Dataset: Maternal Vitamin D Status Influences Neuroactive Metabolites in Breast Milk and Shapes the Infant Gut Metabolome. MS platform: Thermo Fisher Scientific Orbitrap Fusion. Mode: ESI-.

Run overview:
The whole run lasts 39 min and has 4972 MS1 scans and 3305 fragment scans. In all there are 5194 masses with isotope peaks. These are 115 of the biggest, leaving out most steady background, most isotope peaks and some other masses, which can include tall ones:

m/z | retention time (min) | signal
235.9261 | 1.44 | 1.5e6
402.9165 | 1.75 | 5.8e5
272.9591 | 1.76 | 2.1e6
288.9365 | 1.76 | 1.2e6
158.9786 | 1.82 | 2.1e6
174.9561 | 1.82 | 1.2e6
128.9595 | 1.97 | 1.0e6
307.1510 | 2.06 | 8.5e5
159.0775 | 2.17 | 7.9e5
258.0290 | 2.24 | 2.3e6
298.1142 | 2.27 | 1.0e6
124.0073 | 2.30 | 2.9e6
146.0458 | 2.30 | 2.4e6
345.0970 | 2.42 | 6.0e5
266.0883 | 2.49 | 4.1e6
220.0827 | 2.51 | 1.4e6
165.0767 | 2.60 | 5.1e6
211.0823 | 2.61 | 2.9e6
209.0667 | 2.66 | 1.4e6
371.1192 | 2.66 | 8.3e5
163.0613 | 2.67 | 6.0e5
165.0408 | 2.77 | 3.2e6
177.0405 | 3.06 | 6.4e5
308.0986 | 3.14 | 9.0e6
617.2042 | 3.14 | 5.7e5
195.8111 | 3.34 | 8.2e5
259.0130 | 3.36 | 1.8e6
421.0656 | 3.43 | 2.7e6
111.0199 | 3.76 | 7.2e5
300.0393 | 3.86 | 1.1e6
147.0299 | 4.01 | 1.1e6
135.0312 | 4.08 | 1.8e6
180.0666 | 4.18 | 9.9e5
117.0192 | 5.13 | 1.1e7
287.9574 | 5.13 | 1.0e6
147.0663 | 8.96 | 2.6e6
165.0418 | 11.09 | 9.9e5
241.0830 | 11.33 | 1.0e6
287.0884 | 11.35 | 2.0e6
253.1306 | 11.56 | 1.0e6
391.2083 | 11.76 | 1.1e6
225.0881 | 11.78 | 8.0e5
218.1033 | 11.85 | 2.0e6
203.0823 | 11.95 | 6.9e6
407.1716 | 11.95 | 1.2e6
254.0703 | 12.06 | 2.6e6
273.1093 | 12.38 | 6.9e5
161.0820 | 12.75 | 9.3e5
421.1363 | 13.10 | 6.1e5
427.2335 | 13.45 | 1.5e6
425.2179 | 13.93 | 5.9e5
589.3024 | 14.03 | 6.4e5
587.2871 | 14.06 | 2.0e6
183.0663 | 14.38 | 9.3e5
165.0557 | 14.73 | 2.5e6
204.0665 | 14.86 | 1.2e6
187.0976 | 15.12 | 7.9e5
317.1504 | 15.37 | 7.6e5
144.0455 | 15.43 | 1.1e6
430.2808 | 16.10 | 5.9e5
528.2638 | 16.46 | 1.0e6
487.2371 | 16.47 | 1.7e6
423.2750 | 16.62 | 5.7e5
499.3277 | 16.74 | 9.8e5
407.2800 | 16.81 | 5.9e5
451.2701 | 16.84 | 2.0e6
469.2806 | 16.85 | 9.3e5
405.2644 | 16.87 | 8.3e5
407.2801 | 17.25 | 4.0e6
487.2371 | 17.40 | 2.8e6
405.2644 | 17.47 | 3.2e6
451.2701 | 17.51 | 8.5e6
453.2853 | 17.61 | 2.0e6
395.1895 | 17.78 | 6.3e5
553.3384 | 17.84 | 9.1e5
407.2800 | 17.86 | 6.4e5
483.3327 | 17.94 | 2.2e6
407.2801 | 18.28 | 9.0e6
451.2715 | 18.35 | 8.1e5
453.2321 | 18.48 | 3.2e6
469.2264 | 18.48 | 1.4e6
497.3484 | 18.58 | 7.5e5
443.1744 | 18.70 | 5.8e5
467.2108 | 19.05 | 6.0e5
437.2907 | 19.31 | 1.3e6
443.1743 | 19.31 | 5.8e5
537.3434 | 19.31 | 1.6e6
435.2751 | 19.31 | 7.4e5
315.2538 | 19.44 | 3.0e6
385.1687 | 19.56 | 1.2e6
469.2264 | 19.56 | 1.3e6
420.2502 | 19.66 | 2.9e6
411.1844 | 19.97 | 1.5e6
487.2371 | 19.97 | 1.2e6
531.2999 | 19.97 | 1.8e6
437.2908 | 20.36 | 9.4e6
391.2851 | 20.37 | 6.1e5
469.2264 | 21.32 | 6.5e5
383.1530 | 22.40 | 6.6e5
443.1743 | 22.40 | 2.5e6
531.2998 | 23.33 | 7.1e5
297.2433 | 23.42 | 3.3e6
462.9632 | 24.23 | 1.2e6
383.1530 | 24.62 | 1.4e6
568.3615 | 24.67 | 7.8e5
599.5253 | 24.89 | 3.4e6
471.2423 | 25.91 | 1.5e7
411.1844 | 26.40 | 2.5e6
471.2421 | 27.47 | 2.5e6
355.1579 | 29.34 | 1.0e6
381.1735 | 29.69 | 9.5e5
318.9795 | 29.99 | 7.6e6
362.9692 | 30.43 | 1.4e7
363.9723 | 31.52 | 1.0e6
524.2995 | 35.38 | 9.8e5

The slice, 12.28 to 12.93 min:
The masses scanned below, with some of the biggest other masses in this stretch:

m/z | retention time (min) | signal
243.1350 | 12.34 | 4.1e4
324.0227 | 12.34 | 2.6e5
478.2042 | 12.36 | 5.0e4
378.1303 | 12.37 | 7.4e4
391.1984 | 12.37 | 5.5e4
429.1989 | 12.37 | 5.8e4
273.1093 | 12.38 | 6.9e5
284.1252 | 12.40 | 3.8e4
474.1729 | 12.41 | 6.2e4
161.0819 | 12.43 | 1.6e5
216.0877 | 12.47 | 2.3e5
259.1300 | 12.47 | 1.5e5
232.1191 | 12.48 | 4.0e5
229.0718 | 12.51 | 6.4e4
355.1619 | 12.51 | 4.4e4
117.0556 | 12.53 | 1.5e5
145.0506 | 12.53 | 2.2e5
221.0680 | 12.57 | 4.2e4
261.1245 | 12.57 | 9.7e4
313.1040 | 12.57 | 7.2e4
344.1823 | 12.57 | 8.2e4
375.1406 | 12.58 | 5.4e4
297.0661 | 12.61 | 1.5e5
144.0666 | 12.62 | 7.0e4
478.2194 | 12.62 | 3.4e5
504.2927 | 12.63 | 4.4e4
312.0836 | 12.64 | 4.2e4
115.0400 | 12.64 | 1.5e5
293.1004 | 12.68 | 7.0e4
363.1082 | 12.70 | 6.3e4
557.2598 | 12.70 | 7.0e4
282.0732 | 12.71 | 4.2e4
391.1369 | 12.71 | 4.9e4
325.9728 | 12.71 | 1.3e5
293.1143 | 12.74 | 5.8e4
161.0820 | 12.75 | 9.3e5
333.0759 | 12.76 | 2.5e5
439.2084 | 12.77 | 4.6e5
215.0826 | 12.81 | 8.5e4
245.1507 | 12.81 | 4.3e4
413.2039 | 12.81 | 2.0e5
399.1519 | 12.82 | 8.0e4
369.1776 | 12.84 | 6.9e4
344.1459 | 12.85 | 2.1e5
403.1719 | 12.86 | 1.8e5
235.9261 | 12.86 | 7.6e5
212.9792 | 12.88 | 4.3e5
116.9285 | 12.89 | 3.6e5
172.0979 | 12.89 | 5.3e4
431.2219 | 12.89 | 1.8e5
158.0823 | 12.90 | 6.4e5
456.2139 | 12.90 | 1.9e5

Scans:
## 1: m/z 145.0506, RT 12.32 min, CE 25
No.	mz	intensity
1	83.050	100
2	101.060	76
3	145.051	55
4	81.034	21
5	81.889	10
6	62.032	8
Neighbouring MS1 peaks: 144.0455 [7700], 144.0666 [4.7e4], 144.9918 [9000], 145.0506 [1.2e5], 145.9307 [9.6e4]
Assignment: The ion is C6H9O4-. Likely class: Fatty Acyls.
Assigned peaks:
m/z 81.034 C5H5O- (CH2O2 + H2O lost)
m/z 83.050 C5H7O- (CH2O3 lost)
m/z 101.060 C5H9O2- (CO2 lost)
m/z 145.051 C6H9O4- (precursor)

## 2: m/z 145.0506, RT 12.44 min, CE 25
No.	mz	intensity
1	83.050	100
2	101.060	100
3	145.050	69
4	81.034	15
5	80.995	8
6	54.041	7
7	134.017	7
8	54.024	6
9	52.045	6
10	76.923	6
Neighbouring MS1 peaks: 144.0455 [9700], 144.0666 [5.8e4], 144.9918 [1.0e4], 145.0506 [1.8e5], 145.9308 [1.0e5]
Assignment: The ion is C6H9O4-.
Assigned peaks:
m/z 81.034 C5H5O- (CH2O2 + H2O lost)
m/z 83.050 C5H7O- (CH2O3 lost)
m/z 101.060 C5H9O2- (CO2 lost)
m/z 145.050 C6H9O4- (precursor)

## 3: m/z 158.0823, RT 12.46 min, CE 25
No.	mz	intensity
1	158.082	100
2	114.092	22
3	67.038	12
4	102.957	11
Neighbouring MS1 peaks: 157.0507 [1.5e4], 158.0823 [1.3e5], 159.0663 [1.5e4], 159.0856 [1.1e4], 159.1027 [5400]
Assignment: Likely formula C7H13NO3 ([M-H]-, ion C7H12NO3-).

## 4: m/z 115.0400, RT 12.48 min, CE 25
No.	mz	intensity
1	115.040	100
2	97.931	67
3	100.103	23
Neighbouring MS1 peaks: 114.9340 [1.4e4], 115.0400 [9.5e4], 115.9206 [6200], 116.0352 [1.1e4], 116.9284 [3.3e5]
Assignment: The ion is C5H7O3-. A better scan would help confirm this.

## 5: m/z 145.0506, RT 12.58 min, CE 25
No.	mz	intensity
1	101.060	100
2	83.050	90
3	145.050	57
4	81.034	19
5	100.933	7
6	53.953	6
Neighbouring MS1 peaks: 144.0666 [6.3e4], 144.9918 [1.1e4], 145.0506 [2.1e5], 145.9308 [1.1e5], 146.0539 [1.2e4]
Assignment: The ion is C6H9O4-. Likely class: Fatty Acyls.
Assigned peaks:
m/z 81.034 C5H5O- (CH2O2 + H2O lost)
m/z 83.050 C5H7O- (CH2O3 lost)
m/z 101.060 C5H9O2- (CO2 lost)
m/z 145.050 C6H9O4- (precursor)

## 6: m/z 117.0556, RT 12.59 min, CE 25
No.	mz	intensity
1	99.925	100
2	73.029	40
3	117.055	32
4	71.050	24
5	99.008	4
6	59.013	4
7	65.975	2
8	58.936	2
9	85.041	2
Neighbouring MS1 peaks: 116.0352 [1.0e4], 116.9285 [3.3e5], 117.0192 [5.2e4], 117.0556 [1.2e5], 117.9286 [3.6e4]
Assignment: Best ion formula, uncertain: C5H9O3-. This spectrum alone may not be enough to confirm it. The spectrum may be mixed.

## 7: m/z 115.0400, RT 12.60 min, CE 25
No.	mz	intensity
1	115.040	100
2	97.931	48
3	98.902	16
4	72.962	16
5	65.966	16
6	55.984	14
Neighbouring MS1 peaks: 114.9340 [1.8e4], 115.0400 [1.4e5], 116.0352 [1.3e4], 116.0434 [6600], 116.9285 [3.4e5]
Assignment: The ion is C5H7O3-.

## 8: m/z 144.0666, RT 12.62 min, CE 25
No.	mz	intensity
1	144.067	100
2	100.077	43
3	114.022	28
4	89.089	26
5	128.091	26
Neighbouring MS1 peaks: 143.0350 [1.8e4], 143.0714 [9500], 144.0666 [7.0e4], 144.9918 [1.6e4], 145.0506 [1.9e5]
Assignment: The ion is C6H10NO3-.

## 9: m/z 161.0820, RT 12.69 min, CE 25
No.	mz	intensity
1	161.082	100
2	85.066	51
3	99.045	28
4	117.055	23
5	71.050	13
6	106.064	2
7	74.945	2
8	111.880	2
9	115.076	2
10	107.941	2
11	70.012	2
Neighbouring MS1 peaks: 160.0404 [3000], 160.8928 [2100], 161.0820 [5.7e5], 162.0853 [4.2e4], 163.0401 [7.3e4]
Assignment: The ion is C7H13O4-.
Assigned peaks:
m/z 71.050 C4H7O- (C3H6O3 lost)
m/z 85.066 C5H9O- (C2H4O3 lost)
m/z 99.045 C5H7O2- (C2H6O2 lost)
m/z 117.055 C5H9O3- (C2H4O lost)
m/z 161.082 C7H13O4- (precursor)

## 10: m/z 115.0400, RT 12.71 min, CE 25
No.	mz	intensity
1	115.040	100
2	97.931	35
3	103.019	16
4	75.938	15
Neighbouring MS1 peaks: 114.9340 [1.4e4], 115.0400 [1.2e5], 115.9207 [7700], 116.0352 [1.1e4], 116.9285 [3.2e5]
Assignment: The ion is C5H7O3-.

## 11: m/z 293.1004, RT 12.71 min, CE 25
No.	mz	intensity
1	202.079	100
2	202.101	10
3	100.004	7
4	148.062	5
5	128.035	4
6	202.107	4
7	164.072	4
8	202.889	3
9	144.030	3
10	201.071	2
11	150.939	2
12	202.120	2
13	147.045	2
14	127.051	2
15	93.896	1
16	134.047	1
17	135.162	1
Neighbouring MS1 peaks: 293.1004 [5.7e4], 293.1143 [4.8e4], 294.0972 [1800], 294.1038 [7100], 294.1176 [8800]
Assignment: Candidate ion formulas, none certain: C19H17OS- 0.22.

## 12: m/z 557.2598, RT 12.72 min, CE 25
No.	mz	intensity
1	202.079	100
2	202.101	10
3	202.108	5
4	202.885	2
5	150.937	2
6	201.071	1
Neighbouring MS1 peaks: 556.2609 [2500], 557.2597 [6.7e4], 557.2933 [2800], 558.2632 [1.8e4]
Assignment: Candidate ion formulas, none certain: C22H46N4O6PS2- 0.48.

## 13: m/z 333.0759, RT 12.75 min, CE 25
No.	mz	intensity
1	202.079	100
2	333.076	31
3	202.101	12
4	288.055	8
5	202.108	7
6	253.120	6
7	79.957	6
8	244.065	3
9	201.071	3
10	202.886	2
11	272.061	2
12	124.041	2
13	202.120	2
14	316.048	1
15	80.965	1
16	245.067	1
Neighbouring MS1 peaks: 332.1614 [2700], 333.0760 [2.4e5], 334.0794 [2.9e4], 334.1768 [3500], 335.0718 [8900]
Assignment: Candidate ion formulas, none certain: C14H14N4O4P- 0.24.

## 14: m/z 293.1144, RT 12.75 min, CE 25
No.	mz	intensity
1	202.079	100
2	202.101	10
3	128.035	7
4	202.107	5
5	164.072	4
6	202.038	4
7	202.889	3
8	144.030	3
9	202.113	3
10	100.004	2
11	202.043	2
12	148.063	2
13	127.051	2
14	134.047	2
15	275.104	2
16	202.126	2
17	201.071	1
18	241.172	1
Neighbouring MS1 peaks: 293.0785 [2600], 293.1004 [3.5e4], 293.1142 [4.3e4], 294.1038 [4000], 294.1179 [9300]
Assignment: The ion is C14H17N2O5-. Much of the strong signal is not assigned to this ion.

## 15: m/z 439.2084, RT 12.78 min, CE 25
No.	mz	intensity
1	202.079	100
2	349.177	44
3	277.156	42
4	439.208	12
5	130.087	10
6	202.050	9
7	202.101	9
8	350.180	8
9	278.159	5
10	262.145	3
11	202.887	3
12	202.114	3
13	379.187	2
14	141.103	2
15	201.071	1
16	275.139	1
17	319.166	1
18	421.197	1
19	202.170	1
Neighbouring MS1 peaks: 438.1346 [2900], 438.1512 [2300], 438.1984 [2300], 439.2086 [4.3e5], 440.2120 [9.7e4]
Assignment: Mass differences fit C6H10O5 to 277.156.

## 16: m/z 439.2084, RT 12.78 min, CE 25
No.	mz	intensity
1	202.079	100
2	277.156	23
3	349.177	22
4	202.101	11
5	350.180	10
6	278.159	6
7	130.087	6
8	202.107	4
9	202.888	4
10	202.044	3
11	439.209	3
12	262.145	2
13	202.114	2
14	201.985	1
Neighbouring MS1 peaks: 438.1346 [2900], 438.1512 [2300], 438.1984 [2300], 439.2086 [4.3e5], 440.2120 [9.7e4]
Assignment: Mass differences fit C6H10O5 to 277.156.

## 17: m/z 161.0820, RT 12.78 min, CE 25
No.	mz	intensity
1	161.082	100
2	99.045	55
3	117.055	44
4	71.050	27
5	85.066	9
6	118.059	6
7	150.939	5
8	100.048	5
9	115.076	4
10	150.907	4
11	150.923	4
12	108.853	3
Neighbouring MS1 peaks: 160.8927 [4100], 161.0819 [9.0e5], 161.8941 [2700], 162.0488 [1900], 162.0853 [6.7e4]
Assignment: The ion is C7H13O4-.
Assigned peaks:
m/z 71.050 C4H7O- (C3H6O3 lost)
m/z 85.066 C5H9O- (C2H4O3 lost)
m/z 99.045 C5H7O2- (C2H6O2 lost)
m/z 115.076 C6H11O2- (CH2O2 lost)
m/z 117.055 C5H9O3- (C2H4O lost)
m/z 161.082 C7H13O4- (precursor)

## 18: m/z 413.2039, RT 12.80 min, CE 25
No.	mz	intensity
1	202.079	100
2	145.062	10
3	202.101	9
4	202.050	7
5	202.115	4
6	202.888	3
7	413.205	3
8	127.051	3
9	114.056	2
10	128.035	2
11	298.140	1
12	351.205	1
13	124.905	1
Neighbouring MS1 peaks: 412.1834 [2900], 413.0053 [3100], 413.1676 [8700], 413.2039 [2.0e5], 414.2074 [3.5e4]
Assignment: Candidate ion formulas, none certain: C18H29N4O7- 0.43.

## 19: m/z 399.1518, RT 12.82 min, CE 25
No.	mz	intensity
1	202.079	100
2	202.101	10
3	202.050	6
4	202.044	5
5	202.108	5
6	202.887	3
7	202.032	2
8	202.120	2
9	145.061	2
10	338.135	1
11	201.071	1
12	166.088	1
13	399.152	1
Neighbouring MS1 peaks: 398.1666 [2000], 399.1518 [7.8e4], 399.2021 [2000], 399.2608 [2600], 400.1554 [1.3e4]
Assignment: Candidate ion formulas, none certain: C16H23N4O8- 0.54. If right, neutral C16H24N4O8, [M-H]-.

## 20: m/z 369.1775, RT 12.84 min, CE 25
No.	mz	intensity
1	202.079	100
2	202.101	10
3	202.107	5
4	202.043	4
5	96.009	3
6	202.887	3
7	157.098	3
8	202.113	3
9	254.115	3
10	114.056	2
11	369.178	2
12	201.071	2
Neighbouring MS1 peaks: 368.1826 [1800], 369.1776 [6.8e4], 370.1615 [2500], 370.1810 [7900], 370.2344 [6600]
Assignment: Candidate ion formulas, none certain: C16H25N4O6- 0.10.

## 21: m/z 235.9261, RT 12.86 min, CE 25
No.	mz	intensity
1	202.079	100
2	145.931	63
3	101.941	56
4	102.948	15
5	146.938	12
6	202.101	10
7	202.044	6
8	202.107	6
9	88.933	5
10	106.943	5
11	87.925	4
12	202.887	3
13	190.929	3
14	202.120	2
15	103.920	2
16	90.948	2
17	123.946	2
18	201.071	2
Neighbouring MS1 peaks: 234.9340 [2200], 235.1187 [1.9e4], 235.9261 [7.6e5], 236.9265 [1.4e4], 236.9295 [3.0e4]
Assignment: Reads as inorganic or metal-containing ion.

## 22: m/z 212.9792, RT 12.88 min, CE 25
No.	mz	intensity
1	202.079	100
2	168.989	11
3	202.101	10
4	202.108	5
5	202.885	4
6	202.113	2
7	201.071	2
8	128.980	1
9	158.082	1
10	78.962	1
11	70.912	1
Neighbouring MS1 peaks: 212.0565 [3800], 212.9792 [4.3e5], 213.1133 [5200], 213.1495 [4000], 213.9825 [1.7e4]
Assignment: The ion is C4F7O2-. Much of the strong signal is not assigned to this ion.

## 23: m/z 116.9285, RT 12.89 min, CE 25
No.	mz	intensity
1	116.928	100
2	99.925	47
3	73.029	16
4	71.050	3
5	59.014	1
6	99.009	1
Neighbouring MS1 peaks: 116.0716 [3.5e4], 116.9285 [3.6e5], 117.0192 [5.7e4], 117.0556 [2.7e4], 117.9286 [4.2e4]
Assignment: Not annotated.

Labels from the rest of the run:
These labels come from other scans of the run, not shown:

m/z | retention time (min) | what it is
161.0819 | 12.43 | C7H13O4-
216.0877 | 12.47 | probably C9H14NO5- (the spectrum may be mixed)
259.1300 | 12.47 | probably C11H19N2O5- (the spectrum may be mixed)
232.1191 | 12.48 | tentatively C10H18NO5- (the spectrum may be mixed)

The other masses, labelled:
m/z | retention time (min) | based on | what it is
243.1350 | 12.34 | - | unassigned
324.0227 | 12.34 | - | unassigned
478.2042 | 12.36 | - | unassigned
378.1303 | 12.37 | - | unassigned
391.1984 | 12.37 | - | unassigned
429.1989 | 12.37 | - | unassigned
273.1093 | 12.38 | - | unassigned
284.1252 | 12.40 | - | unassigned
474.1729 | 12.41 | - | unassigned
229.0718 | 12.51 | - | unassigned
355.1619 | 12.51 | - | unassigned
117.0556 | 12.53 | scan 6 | tentatively C5H9O3- (the spectrum may be mixed)
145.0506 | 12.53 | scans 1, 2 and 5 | C6H9O4-
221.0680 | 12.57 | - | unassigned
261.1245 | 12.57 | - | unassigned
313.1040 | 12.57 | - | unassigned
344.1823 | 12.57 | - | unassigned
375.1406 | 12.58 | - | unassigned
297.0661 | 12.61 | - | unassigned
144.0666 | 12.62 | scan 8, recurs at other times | probably C6H10NO3- (perhaps background, or a peak's tail)
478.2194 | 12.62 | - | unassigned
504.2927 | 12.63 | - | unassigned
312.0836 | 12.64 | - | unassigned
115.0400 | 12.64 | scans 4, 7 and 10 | probably C5H7O3-
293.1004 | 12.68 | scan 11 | unassigned
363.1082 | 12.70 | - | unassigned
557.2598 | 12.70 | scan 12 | unassigned
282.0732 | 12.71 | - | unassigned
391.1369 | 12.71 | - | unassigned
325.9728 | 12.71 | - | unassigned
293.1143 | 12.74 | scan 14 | probably C14H17N2O5- (the spectrum may be mixed)
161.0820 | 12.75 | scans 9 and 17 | C7H13O4-
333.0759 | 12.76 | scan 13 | unassigned
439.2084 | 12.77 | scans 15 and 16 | unassigned
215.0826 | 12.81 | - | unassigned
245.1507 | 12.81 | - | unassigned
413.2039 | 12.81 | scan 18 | unassigned
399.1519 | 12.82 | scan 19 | unassigned
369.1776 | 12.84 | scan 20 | unassigned
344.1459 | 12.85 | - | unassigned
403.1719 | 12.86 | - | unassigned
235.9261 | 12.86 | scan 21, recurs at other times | probably an inorganic or metal-containing ion (perhaps background, or a peak's tail)
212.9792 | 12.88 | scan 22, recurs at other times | probably C4F7O2- (the spectrum may be mixed) (perhaps background, or a peak's tail)
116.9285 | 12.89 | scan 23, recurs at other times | unassigned (perhaps background, or a peak's tail)
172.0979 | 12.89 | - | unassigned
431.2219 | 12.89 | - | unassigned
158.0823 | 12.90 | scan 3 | probably C7H13NO3 [M-H]-
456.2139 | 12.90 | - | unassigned